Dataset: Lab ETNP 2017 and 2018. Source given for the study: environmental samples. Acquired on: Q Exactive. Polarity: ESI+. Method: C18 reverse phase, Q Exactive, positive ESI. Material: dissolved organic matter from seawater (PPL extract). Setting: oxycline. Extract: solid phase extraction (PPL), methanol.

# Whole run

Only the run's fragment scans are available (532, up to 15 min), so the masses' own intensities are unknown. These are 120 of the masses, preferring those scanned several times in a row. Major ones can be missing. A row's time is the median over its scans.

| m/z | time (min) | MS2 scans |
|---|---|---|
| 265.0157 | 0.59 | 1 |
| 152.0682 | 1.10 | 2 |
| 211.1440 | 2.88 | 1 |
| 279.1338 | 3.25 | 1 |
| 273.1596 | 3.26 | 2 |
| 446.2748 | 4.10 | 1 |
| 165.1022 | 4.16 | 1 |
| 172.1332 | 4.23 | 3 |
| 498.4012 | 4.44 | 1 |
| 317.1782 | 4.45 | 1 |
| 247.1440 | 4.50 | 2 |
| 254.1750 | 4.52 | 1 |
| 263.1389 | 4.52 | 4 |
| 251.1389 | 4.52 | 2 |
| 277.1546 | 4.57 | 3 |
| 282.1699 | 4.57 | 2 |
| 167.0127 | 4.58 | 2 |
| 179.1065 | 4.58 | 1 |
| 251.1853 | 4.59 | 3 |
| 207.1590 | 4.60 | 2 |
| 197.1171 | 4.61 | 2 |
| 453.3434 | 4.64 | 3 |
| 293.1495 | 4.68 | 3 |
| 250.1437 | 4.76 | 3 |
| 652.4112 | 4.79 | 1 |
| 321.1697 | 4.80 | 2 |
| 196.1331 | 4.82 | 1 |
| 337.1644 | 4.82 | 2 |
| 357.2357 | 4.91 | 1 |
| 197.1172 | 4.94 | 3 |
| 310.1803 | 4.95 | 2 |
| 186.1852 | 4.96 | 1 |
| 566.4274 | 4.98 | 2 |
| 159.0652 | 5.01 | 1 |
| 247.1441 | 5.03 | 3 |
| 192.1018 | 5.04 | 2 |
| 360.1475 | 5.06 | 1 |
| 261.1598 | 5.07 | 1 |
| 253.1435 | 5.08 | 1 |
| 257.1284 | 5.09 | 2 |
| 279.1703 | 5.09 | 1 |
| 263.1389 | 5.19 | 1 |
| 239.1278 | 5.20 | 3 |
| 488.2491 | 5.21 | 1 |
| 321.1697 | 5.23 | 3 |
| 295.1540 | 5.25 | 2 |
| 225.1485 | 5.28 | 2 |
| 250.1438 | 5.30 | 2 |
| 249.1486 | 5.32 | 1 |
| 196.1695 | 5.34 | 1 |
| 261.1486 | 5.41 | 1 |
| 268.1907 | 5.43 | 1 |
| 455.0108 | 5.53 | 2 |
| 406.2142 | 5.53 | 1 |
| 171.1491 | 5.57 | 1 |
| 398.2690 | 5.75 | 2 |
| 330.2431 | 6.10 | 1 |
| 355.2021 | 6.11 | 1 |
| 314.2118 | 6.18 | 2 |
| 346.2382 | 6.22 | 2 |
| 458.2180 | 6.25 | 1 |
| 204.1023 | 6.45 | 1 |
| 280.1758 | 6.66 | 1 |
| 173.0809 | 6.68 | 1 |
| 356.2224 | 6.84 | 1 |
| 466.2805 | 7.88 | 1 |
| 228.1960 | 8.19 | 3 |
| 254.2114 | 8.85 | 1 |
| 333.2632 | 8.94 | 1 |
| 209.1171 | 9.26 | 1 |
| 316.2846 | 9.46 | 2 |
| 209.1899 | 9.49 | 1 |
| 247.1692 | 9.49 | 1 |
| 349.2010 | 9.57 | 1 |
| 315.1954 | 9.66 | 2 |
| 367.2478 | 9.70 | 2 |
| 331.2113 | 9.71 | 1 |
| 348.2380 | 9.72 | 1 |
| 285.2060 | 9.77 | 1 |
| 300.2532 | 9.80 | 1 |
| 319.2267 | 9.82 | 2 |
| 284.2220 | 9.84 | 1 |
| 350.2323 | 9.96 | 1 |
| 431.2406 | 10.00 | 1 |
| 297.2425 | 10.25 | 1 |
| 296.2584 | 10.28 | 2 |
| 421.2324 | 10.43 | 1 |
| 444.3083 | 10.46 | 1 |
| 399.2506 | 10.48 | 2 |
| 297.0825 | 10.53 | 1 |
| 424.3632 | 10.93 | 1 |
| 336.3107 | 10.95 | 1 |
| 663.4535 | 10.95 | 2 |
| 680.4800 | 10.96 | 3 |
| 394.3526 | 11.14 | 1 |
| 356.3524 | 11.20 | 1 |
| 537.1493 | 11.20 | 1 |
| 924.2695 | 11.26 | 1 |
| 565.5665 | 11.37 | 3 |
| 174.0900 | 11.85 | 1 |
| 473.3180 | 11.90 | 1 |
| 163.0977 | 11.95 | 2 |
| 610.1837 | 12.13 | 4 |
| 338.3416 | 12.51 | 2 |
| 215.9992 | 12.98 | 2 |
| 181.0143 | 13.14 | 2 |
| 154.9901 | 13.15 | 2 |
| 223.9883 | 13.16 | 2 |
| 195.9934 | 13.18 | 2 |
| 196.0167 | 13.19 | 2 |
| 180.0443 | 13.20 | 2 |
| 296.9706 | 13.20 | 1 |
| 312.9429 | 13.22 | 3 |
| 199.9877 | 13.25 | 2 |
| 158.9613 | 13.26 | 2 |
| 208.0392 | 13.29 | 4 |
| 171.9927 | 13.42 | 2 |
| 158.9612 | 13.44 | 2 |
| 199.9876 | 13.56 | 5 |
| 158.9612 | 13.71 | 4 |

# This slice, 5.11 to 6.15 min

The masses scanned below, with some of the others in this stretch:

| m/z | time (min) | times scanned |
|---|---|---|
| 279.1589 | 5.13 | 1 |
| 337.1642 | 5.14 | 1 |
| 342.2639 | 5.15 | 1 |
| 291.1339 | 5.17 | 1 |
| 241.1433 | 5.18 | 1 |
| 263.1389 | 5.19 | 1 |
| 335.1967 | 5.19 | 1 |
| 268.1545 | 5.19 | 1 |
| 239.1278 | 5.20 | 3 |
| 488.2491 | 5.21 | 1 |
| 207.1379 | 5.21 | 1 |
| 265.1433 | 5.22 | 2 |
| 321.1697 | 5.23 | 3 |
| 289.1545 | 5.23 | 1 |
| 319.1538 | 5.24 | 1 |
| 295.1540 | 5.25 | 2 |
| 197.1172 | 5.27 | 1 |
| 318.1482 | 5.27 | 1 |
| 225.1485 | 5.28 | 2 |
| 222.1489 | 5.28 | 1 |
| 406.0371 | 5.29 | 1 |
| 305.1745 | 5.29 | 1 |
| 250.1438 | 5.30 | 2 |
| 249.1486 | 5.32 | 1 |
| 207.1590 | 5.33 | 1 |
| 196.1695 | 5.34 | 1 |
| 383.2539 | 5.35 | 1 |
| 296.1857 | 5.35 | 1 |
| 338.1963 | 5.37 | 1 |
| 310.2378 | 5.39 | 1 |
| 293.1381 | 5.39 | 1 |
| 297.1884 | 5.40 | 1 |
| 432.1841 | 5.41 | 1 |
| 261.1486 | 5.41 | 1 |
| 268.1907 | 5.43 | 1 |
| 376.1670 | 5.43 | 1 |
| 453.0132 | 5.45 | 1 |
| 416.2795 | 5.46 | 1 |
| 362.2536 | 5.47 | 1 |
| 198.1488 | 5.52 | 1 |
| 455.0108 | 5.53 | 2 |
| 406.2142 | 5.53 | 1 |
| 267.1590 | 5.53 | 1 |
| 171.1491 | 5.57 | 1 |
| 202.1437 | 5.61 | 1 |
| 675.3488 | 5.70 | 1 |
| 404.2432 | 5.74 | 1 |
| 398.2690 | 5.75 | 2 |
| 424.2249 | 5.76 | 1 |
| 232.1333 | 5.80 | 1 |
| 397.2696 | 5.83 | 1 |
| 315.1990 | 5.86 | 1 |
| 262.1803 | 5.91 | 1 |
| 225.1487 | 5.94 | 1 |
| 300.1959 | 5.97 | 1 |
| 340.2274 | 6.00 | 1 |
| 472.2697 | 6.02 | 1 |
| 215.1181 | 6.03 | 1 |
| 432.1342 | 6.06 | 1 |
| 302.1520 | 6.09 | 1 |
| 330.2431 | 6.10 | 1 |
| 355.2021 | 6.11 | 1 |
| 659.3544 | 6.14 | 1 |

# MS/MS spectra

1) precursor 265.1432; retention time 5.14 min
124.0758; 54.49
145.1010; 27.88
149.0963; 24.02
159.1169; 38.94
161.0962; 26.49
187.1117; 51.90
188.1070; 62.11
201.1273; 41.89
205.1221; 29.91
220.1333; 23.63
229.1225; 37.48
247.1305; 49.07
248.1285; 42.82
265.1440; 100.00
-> Likely formula C15H20O4 ([M+H]+, ion C15H21O4+).
Peak assignments: 145.1010 = C11H13+; 149.0963 = C10H13O+; 159.1169 = C12H15+; 161.0962 = C11H13O+; 187.1117 = C13H15O+ (loss of C2H6O3); 201.1273 = C14H17O+ (loss of CH2O2 + H2O); 205.1221 = C13H17O2+ (loss of C2H4O2); 229.1225 = C15H17O2+ (loss of 2 H2O); 265.1440 = precursor

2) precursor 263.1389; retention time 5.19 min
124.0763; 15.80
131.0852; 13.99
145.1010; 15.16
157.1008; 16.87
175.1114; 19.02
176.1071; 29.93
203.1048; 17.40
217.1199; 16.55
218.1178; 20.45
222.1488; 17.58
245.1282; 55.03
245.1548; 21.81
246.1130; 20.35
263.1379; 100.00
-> Ion formula probably C14H19N2O3+.
Peak assignments: 124.0763 = C7H10NO+; 131.0852 = C10H11+; 145.1010 = C11H13+; 157.1008 = C12H13+; 175.1114 = C12H15O+ (loss of C2H4N2O2); 176.1071 = C11H14NO+ (loss of C3H5NO2); 218.1178 = C13H16NO2+ (loss of CH3NO); 245.1282 = C14H17N2O2+ (loss of H2O); 246.1130 = C14H16NO3+ (loss of NH3); 263.1379 = precursor
Chance of each structure for C14H18N2O3 [M+H]+: Reposal, CCC1(C2=CC3CCC(C2)C3)C(=O)NC(=O)NC1=O 24%; Methohexital, C=CCC1(C(C)C#CCC)C(=O)NC(=O)N(C)C1=O 5%; not listed 71%

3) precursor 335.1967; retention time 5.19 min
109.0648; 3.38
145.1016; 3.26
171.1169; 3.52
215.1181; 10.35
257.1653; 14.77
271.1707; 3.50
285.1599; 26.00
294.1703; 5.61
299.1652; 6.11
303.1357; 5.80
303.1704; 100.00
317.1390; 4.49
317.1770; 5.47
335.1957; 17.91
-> Likely formula C18H26N2O4 ([M+H]+, ion C18H27N2O4+).
Peak assignments: 215.1181 = C13H15N2O+; 257.1653 = C16H21N2O+ (loss of C2H6O3); 285.1599 = C17H21N2O2+; 294.1703 = C16H24NO4+ (loss of C2H3N); 303.1704 = C17H23N2O3+ (loss of CH4O); 335.1957 = precursor

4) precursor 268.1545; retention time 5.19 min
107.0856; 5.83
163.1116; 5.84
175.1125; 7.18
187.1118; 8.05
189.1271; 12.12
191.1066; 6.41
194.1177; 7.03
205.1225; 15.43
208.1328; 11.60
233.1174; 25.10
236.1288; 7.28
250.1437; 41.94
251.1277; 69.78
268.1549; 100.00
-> Composition C14H22NO4+; not identified further.
Peak assignments: 107.0856 = C8H11+; 163.1116 = C11H15O+; 175.1125 = C12H15O+ (loss of C2H7NO3); 187.1118 = C13H15O+; 189.1271 = C13H17O+ (loss of CH5NO3); 191.1066 = C12H15O2+ (loss of C2H7NO2); 194.1177 = C11H16NO2+ (loss of C3H6O2); 205.1225 = C13H17O2+ (loss of CH5NO2); 208.1328 = C12H18NO2+ (loss of C2H4O2); 233.1174 = C14H17O3+ (loss of H2O + NH3); 236.1288 = C13H18NO3+ (loss of CH4O); 250.1437 = C14H20NO3+ (loss of H2O); 251.1277 = C14H19O4+ (loss of NH3); 268.1549 = precursor

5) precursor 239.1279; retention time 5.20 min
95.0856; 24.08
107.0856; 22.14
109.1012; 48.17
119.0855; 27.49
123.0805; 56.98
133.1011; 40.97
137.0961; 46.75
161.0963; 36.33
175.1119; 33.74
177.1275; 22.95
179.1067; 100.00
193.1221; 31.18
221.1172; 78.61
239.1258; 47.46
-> Composition C13H19O4+; not identified further.
Peak assignments: 95.0856 = C7H11+; 107.0856 = C8H11+; 109.1012 = C8H13+; 119.0855 = C9H11+; 123.0805 = C8H11O+; 133.1011 = C10H13+; 137.0961 = C9H13O+; 161.0963 = C11H13O+ (loss of C2H6O3); 175.1119 = C12H15O+ (loss of CH2O2 + H2O); 177.1275 = C12H17O+ (loss of CH2O3); 179.1067 = C11H15O2+ (loss of C2H4O2); 193.1221 = C12H17O2+ (loss of CH2O2); 221.1172 = C13H17O3+ (loss of H2O); 239.1258 = precursor

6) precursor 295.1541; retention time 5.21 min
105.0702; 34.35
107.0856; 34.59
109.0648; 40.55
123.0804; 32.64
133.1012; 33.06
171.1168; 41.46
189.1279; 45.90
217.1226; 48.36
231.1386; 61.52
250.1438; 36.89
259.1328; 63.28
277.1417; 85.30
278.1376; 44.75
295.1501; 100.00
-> Neutral losses: 2 H2O to 259.1328, CH2O2 + H2O to 231.1386, C6H10O5 to 133.1012. Fragments with one fitting formula: 171.1168 C13H15+, 133.1012 C10H13+, 123.0804 C8H11O+, 109.0648 C7H9O+, 107.0856 C8H11+, 105.0702 C8H9+. No formula scored well. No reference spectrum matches.

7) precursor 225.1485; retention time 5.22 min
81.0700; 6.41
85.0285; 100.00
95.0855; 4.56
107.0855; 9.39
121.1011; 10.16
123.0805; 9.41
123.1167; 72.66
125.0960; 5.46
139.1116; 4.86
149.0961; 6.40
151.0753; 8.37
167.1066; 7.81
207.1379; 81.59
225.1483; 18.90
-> Likely formula C13H20O3 ([M+H]+, ion C13H21O3+).
Peak assignments: 81.0700 = C6H9+; 85.0285 = C4H5O2+; 95.0855 = C7H11+; 107.0855 = C8H11+; 121.1011 = C9H13+; 123.0805 = C8H11O+; 123.1167 = C9H15+; 125.0960 = C8H13O+; 139.1116 = C9H15O+ (loss of C4H6O2); 149.0961 = C10H13O+ (loss of C3H8O2); 151.0753 = C9H11O2+ (loss of C4H10O); 167.1066 = C10H15O2+ (loss of C3H6O); 207.1379 = C13H19O2+ (loss of H2O); 225.1483 = precursor

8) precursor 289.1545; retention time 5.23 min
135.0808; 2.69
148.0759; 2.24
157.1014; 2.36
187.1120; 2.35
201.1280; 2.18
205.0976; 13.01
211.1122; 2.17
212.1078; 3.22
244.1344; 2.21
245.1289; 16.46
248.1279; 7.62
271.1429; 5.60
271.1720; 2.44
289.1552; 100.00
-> Composition C16H21N2O3+; not identified further.
Peak assignments: 135.0808 = C9H11O+; 148.0759 = C9H10NO+; 157.1014 = C12H13+; 187.1120 = C13H15O+; 201.1280 = C14H17O+ (loss of C2H4N2O2); 205.0976 = C11H13N2O2+ (loss of C5H8O); 211.1122 = C15H15O+ (loss of CH6N2O2); 212.1078 = C14H14NO+ (loss of C2H7NO2); 245.1289 = C14H17N2O2+ (loss of C2H4O); 248.1279 = C14H18NO3+ (loss of C2H3N); 289.1552 = precursor

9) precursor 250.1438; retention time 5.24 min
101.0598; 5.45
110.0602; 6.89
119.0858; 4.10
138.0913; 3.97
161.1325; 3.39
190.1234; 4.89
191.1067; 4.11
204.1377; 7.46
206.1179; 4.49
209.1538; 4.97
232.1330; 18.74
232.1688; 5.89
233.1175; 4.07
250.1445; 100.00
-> Composition C14H20NO3+; not identified further.
Peak assignments: 101.0598 = C5H9O2+; 110.0602 = C6H8NO+; 119.0858 = C9H11+; 138.0913 = C8H12NO+; 161.1325 = C12H17+ (loss of C2H3NO3); 190.1234 = C12H16NO+ (loss of C2H4O2); 191.1067 = C12H15O2+ (loss of C2H5NO); 204.1377 = C13H18NO+ (loss of CH2O2); 206.1179 = C12H16NO2+ (loss of C2H4O); 232.1330 = C14H18NO2+ (loss of H2O); 233.1175 = C14H17O3+ (loss of NH3); 250.1445 = precursor

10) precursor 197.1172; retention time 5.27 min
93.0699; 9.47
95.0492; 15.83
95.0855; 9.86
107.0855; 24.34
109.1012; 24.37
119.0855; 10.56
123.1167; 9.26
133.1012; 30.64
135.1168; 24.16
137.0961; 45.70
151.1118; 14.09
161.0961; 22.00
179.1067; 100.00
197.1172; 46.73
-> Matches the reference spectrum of Loliolide. Formula C11H16O3, ion [M+H]+, structure C12=CC(=O)OC1(C)CC(O)CC2(C)C. Class: Organoheterocyclic compounds / Benzofurans.
Peak assignments: 93.0699 = C7H9+; 95.0492 = C6H7O+; 95.0855 = C7H11+; 107.0855 = C8H11+ (loss of C3H6O3); 109.1012 = C8H13+ (loss of C3H4O3); 119.0855 = C9H11+ (loss of C2H6O3); 123.1167 = C9H15+ (loss of C2H2O3); 133.1012 = C10H13+ (loss of CH2O2 + H2O); 135.1168 = C10H15+ (loss of CH2O3); 137.0961 = C9H13O+ (loss of C2H4O2); 151.1118 = C10H15O+ (loss of CH2O2); 161.0961 = C11H13O+ (loss of 2 H2O); 179.1067 = C11H15O2+ (loss of H2O); 197.1172 = precursor

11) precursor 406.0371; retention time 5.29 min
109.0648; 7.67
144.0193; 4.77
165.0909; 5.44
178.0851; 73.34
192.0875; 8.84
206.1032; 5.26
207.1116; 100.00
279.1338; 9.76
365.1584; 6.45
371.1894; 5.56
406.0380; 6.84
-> Fragments with one fitting formula: 109.0648 C7H9O+. No formula scored well. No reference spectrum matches.

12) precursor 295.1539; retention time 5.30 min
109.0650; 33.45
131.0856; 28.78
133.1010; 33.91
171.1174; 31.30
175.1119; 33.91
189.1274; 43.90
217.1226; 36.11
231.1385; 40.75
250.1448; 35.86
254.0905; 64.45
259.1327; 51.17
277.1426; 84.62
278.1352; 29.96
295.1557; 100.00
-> Likely formula C16H22O5 ([M+H]+, ion C16H23O5+).
Peak assignments: 109.0650 = C7H9O+; 131.0856 = C10H11+; 133.1010 = C10H13+; 171.1174 = C13H15+; 175.1119 = C12H15O+; 189.1274 = C13H17O+; 217.1226 = C14H17O2+ (loss of C2H6O3); 231.1385 = C15H19O2+ (loss of CH2O2 + H2O); 259.1327 = C16H19O3+ (loss of 2 H2O); 277.1426 = C16H21O4+ (loss of H2O); 295.1557 = precursor

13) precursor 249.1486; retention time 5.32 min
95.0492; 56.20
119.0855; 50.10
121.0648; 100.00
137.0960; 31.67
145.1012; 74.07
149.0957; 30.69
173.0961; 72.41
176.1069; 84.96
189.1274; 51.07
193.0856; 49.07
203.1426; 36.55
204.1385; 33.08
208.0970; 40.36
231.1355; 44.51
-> Neutral losses: CH2O2 to 203.1426, C4H8 to 193.0856, C2H4O2 to 189.1274. Fragments with one fitting formula: 145.1012 C11H13+, 137.0960 C9H13O+, 121.0648 C8H9O+, 119.0855 C9H11+, 95.0492 C6H7O+. No formula scored well. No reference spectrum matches.

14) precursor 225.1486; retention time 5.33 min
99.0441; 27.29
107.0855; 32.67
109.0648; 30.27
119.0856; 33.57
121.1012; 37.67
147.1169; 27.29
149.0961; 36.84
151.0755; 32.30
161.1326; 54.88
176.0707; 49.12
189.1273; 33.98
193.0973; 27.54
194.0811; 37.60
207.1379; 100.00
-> Likely formula C13H20O3 ([M+H]+, ion C13H21O3+).
Peak assignments: 99.0441 = C5H7O2+; 107.0855 = C8H11+; 109.0648 = C7H9O+; 119.0856 = C9H11+; 121.1012 = C9H13+; 147.1169 = C11H15+ (loss of C2H6O3); 149.0961 = C10H13O+ (loss of C3H8O2); 151.0755 = C9H11O2+ (loss of C4H10O); 161.1326 = C12H17+ (loss of CH2O2 + H2O); 189.1273 = C13H17O+ (loss of 2 H2O); 207.1379 = C13H19O2+ (loss of H2O)

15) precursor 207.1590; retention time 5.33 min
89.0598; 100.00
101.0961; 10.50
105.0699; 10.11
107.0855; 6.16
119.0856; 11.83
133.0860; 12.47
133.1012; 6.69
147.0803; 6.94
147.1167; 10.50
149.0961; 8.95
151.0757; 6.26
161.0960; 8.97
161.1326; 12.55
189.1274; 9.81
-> [M+H]+ of C10H22O4; a weak lead is Triethylene glycol monobutyl ether, CCCCOCCOCCOCCO or something close to it. Class: Organooxygen compounds.
Peak assignments: 89.0598 = C4H9O2+; 101.0961 = C6H13O+; 105.0699 = C8H9+; 107.0855 = C8H11+; 119.0856 = C9H11+; 133.0860 = C6H13O3+ (loss of C4H10O)

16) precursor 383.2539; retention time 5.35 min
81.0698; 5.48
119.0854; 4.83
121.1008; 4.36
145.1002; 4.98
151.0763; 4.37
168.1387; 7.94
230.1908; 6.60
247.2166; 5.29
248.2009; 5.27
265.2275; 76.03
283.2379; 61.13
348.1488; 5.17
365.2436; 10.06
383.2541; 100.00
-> Likely formula C20H34N2O5 ([M+H]+, ion C20H35N2O5+).
Peak assignments: 81.0698 = C6H9+; 119.0854 = C9H11+; 121.1008 = C9H13+; 151.0763 = C9H11O2+; 168.1387 = C10H18NO+; 230.1908 = C16H24N+; 247.2166 = C16H27N2+; 248.2009 = C16H26NO+; 265.2275 = C16H29N2O+; 283.2379 = C16H31N2O2+; 365.2436 = C20H33N2O4+ (loss of H2O); 383.2541 = precursor

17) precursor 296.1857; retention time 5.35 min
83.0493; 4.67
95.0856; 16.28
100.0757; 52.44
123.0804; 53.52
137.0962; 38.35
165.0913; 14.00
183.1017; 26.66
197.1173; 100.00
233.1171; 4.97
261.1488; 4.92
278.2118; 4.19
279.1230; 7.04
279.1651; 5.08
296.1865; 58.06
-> Composition C16H26NO4+; not identified further.
Peak assignments: 83.0493 = C5H7O+; 95.0856 = C7H11+; 100.0757 = C5H10NO+; 123.0804 = C8H11O+; 137.0962 = C9H13O+; 165.0913 = C10H13O2+; 183.1017 = C10H15O3+; 197.1173 = C11H17O3+ (loss of C5H9NO); 233.1171 = C14H17O3+; 261.1488 = C16H21O3+ (loss of H2O + NH3); 296.1865 = precursor

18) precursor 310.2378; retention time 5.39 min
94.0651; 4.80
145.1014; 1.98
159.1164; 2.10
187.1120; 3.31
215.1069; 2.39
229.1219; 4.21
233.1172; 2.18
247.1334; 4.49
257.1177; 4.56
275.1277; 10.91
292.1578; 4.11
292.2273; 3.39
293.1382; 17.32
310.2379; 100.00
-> Ion formula probably C18H32NO3+.

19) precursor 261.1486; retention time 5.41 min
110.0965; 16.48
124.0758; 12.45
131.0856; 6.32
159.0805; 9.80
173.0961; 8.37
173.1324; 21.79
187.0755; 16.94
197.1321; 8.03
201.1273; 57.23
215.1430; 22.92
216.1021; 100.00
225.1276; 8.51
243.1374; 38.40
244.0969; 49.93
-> Composition C16H21O3+; not identified further.

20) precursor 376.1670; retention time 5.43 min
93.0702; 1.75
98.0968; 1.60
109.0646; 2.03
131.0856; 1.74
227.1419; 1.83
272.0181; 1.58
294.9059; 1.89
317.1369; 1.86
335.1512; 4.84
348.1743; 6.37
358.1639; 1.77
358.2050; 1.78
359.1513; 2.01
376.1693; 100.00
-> Fragments with one fitting formula: 131.0856 C10H11+, 109.0646 C7H9O+, 98.0968 C6H12N+, 93.0702 C7H9+. No formula scored well. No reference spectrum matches.

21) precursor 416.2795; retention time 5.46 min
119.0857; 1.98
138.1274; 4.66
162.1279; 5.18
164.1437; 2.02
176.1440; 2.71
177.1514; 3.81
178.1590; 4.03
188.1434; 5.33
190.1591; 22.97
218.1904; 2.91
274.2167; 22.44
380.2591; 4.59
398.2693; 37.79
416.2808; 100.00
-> Likely formula C25H37NO4 ([M+H]+, ion C25H38NO4+).
Peak assignments: 119.0857 = C9H11+; 138.1274 = C9H16N+; 162.1279 = C11H16N+; 164.1437 = C11H18N+; 176.1440 = C12H18N+; 177.1514 = C12H19N+•; 178.1590 = C12H20N+; 188.1434 = C13H18N+; 190.1591 = C13H20N+; 218.1904 = C15H24N+; 274.2167 = C18H28NO+; 380.2591 = C25H34NO2+ (loss of 2 H2O); 398.2693 = C25H36NO3+ (loss of H2O); 416.2808 = precursor
Chance of each structure for C25H37NO4 [M+H]+: Phomacin C, CC1=CC2C=C(C)C(C)C3C(CC(C)C)NC(=O)C23C(=O)C=CC(O)CC(CO)C1 9%; Cytochrysin B, CC1=CC2C=C(C)C(C)C3C(CC(C)C)NC(=O)C23OC(=O)C=CC(O)CC(C)C1 4%; not listed 87%

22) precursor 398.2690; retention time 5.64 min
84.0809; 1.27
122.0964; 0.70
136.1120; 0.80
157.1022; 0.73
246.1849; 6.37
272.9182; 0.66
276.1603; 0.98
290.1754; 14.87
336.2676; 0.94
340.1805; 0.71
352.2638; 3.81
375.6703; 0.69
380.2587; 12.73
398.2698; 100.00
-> Composition C25H36NO3+; not identified further.
Peak assignments: 84.0809 = C5H10N+; 122.0964 = C8H12N+; 136.1120 = C9H14N+; 157.1022 = C12H13+; 246.1849 = C16H24NO+; 276.1603 = C16H22NO3+; 290.1754 = C17H24NO3+; 336.2676 = C24H34N+ (loss of CH2O3); 352.2638 = C24H34NO+ (loss of CH2O2); 380.2587 = C25H34NO2+ (loss of H2O); 398.2698 = precursor

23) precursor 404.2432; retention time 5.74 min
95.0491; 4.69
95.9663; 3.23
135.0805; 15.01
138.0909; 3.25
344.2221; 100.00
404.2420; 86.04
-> Likely formula C23H33NO5 ([M+H]+, ion C23H34NO5+).
Peak assignments: 95.0491 = C6H7O+; 135.0805 = C9H11O+; 344.2221 = C21H30NO3+ (loss of C2H4O2); 404.2420 = precursor

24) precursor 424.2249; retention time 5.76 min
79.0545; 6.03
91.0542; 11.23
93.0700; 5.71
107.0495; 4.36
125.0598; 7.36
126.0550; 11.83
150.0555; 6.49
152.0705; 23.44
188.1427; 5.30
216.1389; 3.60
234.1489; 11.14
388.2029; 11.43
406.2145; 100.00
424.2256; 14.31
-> Likely formula C23H34ClNO4 ([M+H]+, ion C23H35ClNO4+).
Peak assignments: 79.0545 = C6H7+; 91.0542 = C7H7+; 93.0700 = C7H9+; 107.0495 = C7H7O+; 125.0598 = C7H9O2+; 126.0550 = C6H8NO2+; 150.0555 = C8H8NO2+; 152.0705 = C8H10NO2+; 188.1427 = C13H18N+; 234.1489 = C14H20NO2+; 388.2029 = C23H31ClNO2+ (loss of 2 H2O); 406.2145 = C23H33ClNO3+ (loss of H2O); 424.2256 = precursor

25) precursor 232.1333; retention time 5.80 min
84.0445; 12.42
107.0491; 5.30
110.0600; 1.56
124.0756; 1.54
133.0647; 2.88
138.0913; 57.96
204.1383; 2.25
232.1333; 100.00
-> Likely formula C14H17NO2 ([M+H]+, ion C14H18NO2+).
Peak assignments: 84.0445 = C4H6NO+; 107.0491 = C7H7O+; 133.0647 = C9H9O+ (loss of C5H9NO); 138.0913 = C8H12NO+ (loss of C6H6O); 232.1333 = precursor

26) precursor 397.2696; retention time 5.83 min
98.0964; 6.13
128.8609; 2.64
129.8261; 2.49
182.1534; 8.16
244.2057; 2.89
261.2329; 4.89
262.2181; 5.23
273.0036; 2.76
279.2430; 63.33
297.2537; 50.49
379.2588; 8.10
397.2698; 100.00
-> Ion formula probably C21H37N2O5+.
Peak assignments: 98.0964 = C6H12N+; 182.1534 = C11H20NO+; 244.2057 = C17H26N+; 261.2329 = C17H29N2+; 279.2430 = C17H31N2O+; 297.2537 = C17H33N2O2+; 379.2588 = C21H35N2O4+ (loss of H2O); 397.2698 = precursor

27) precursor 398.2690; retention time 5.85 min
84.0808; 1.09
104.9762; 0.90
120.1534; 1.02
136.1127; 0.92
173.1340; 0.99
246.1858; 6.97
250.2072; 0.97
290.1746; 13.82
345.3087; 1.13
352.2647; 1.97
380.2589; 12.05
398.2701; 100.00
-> Composition C25H36NO3+; not identified further.
Peak assignments: 84.0808 = C5H10N+; 136.1127 = C9H14N+; 246.1858 = C16H24NO+; 290.1746 = C17H24NO3+; 352.2647 = C24H34NO+ (loss of CH2O2); 380.2589 = C25H34NO2+ (loss of H2O); 398.2701 = precursor

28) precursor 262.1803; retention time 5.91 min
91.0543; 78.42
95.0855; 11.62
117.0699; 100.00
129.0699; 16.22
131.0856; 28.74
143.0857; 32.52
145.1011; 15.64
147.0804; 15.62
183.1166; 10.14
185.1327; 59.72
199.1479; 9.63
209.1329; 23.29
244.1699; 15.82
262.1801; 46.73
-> Composition C16H24NO2+; not identified further.
Peak assignments: 91.0543 = C7H7+; 95.0855 = C7H11+; 117.0699 = C9H9+; 129.0699 = C10H9+; 131.0856 = C10H11+; 143.0857 = C11H11+; 145.1011 = C11H13+; 147.0804 = C10H11O+; 183.1166 = C14H15+; 185.1327 = C14H17+ (loss of C2H7NO2); 199.1479 = C15H19+ (loss of CH5NO2); 209.1329 = C16H17+ (loss of 2 H2O + NH3); 244.1699 = C16H22NO+ (loss of H2O); 262.1801 = precursor

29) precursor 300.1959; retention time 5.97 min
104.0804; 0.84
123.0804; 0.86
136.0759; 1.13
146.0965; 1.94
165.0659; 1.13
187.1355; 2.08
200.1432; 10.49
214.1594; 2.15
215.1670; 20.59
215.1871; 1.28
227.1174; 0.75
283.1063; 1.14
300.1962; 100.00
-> Likely formula C19H25NO2 ([M+H]+, ion C19H26NO2+).
Peak assignments: 123.0804 = C8H11O+; 136.0759 = C8H10NO+; 146.0965 = C10H12N+; 187.1355 = C13H17N+•; 200.1432 = C14H18N+; 214.1594 = C15H20N+ (loss of C4H6O2); 215.1670 = C15H21N+•; 300.1962 = precursor

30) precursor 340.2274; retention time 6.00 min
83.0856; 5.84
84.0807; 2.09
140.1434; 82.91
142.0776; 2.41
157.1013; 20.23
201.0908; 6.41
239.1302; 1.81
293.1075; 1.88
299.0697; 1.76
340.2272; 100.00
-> Likely formula C22H29NO2 ([M+H]+, ion C22H30NO2+).
Peak assignments: 83.0856 = C6H11+; 140.1434 = C9H18N+; 157.1013 = C12H13+; 201.0908 = C13H13O2+; 340.2272 = precursor

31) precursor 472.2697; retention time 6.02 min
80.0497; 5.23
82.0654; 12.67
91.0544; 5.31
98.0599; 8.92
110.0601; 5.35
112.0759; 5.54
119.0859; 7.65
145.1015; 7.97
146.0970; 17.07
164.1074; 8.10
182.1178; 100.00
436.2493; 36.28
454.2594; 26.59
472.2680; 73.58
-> Composition C27H38NO6+; not identified further.
Peak assignments: 80.0497 = C5H6N+; 82.0654 = C5H8N+; 91.0544 = C7H7+; 98.0599 = C5H8NO+; 110.0601 = C6H8NO+; 112.0759 = C6H10NO+; 119.0859 = C9H11+; 145.1015 = C11H13+; 146.0970 = C10H12N+; 164.1074 = C10H14NO+; 182.1178 = C10H16NO2+; 436.2493 = C27H34NO4+ (loss of 2 H2O); 454.2594 = C27H36NO5+ (loss of H2O); 472.2680 = precursor

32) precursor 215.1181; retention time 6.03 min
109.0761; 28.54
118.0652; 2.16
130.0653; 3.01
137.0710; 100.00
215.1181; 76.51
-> Likely formula C13H14N2O ([M+H]+, ion C13H15N2O+).
Peak assignments: 109.0761 = C6H9N2+; 137.0710 = C7H9N2O+ (loss of C6H6); 215.1181 = precursor
Chance of each structure for C13H14N2O [M+H]+: Butrepyrazinone, Cc1nc(Cc2ccccc2)c(=O)[nH]c1C 36%; 6-benzyl-3,5-dimethyl-1H-pyrazin-2-one, Cc1nc(C)c(=O)[nH]c1Cc1ccccc1 4%; not listed 60%

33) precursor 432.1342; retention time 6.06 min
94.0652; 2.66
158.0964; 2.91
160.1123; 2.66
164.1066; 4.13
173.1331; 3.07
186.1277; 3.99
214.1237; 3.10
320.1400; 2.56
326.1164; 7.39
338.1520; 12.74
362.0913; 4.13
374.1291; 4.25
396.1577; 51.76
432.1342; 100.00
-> Neutral losses: HCl to 396.1577. Fragments with one fitting formula: 173.1331 C13H17+, 160.1123 C11H14N+, 158.0964 C11H12N+, 94.0652 C6H8N+. Tentative formulas, best first: C24H24ClNNaO3+ 0.30. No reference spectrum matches.

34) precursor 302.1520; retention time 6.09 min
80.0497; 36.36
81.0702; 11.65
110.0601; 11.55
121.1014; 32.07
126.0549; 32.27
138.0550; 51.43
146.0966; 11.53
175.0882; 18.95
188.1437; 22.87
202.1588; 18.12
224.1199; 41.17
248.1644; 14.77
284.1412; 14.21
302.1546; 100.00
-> Neutral losses: H2O to 284.1412. Tentative formulas, best first: C14H25NO4P+ 0.66. Top candidate: [M+H]+ of C14H24NO4P. Under C14H25NO4P+: fragment formulas: 284.1412 C14H23NO3P+, 202.1588 C14H20N+, 188.1437 C13H18N+, 146.0966 C10H12N+, 121.1014 C9H13+, 110.0601 C6H8NO+, 81.0702 C6H9+, 80.0497 C5H6N+. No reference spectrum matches.

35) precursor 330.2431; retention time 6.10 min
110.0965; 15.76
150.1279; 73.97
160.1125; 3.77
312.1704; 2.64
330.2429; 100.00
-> Composition C21H32NO2+; not identified further.
Peak assignments: 110.0965 = C7H12N+; 150.1279 = C10H16N+; 160.1125 = C11H14N+; 330.2429 = precursor

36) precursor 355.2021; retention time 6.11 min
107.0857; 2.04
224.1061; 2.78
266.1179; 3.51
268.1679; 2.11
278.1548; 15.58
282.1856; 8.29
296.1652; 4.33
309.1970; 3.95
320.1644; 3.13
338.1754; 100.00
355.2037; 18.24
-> Composition C21H27N2O3+; not identified further.
Peak assignments: 278.1548 = C19H20NO+ (loss of C2H7NO2); 282.1856 = C19H24NO+ (loss of C2H3NO2); 296.1652 = C19H22NO2+ (loss of C2H5NO); 338.1754 = C21H24NO3+ (loss of NH3); 355.2037 = precursor

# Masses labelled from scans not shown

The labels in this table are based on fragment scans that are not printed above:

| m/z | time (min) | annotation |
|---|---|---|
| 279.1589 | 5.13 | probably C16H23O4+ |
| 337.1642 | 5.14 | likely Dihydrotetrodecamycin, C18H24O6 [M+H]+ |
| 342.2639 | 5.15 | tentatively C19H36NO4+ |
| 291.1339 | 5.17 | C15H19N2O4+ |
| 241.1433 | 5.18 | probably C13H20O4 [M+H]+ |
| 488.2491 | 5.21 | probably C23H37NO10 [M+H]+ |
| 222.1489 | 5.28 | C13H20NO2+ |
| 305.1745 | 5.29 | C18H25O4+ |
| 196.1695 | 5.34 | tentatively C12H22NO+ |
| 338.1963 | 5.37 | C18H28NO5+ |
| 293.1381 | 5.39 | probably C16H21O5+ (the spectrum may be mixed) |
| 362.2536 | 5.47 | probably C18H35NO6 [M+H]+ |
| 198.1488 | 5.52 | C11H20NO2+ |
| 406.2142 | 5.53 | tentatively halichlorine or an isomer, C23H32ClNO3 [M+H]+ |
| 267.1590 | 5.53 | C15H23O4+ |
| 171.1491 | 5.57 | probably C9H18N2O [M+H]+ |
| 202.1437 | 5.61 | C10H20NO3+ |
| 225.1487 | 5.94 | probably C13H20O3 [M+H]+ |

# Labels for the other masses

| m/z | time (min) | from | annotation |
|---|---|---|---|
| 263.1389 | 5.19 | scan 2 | tentatively C14H19N2O3+ |
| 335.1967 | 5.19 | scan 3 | probably C18H26N2O4 [M+H]+ |
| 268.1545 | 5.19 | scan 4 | C14H22NO4+ |
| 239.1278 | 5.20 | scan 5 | C13H19O4+ |
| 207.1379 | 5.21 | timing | probably [M+H-H2O]+ of the molecule that gives 225.1485 (C13H20O3) |
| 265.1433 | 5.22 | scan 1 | probably C15H20O4 [M+H]+ |
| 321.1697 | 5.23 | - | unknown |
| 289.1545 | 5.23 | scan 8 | C16H21N2O3+ |
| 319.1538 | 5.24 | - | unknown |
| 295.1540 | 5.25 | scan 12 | probably C16H22O5 [M+H]+ |
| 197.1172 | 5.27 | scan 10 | putatively Loliolide, C11H16O3 [M+H]+ |
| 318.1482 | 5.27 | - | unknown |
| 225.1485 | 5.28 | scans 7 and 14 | probably C13H20O3 [M+H]+ |
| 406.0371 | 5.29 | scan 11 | unknown |
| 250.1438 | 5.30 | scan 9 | C14H20NO3+ |
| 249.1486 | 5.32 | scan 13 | unknown |
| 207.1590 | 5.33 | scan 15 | tentatively Triethylene glycol monobutyl ether or an isomer, C10H22O4 [M+H]+, usually a lab contaminant |
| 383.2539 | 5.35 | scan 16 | probably C20H34N2O5 [M+H]+ |
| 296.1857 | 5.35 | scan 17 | C16H26NO4+ |
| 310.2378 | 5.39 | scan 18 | tentatively C18H32NO3+ |
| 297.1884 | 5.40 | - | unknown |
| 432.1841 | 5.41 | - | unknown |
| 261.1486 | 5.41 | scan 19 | probably C16H21O3+ |
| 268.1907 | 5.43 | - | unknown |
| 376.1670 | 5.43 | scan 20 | unknown |
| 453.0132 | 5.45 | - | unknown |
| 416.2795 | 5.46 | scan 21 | probably C25H37NO4 [M+H]+ |
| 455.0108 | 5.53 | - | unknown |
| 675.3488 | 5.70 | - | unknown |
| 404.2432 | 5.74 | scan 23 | probably C23H33NO5 [M+H]+ |
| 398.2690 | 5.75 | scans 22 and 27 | C25H36NO3+ |
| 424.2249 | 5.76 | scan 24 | probably C23H34ClNO4 [M+H]+ |
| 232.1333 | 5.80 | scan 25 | probably C14H17NO2 [M+H]+ |
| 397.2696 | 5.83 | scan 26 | tentatively C21H37N2O5+ |
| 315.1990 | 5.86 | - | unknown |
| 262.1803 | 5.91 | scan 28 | C16H24NO2+ |
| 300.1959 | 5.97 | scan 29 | probably C19H25NO2 [M+H]+ |
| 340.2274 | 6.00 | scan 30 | probably C22H29NO2 [M+H]+ |
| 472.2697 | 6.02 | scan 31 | C27H38NO6+ |
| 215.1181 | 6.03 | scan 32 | probably C13H14N2O [M+H]+ |
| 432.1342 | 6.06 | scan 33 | unknown |
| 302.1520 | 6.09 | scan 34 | unknown |
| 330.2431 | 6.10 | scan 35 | C21H32NO2+ |
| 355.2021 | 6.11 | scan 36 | C21H27N2O3+ |
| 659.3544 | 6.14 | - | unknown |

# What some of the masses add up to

- At 5.28 min, 2 masses probably come from one molecule, C13H20O3: 225.1485 [M+H]+ and 207.1379 [M+H-H2O]+.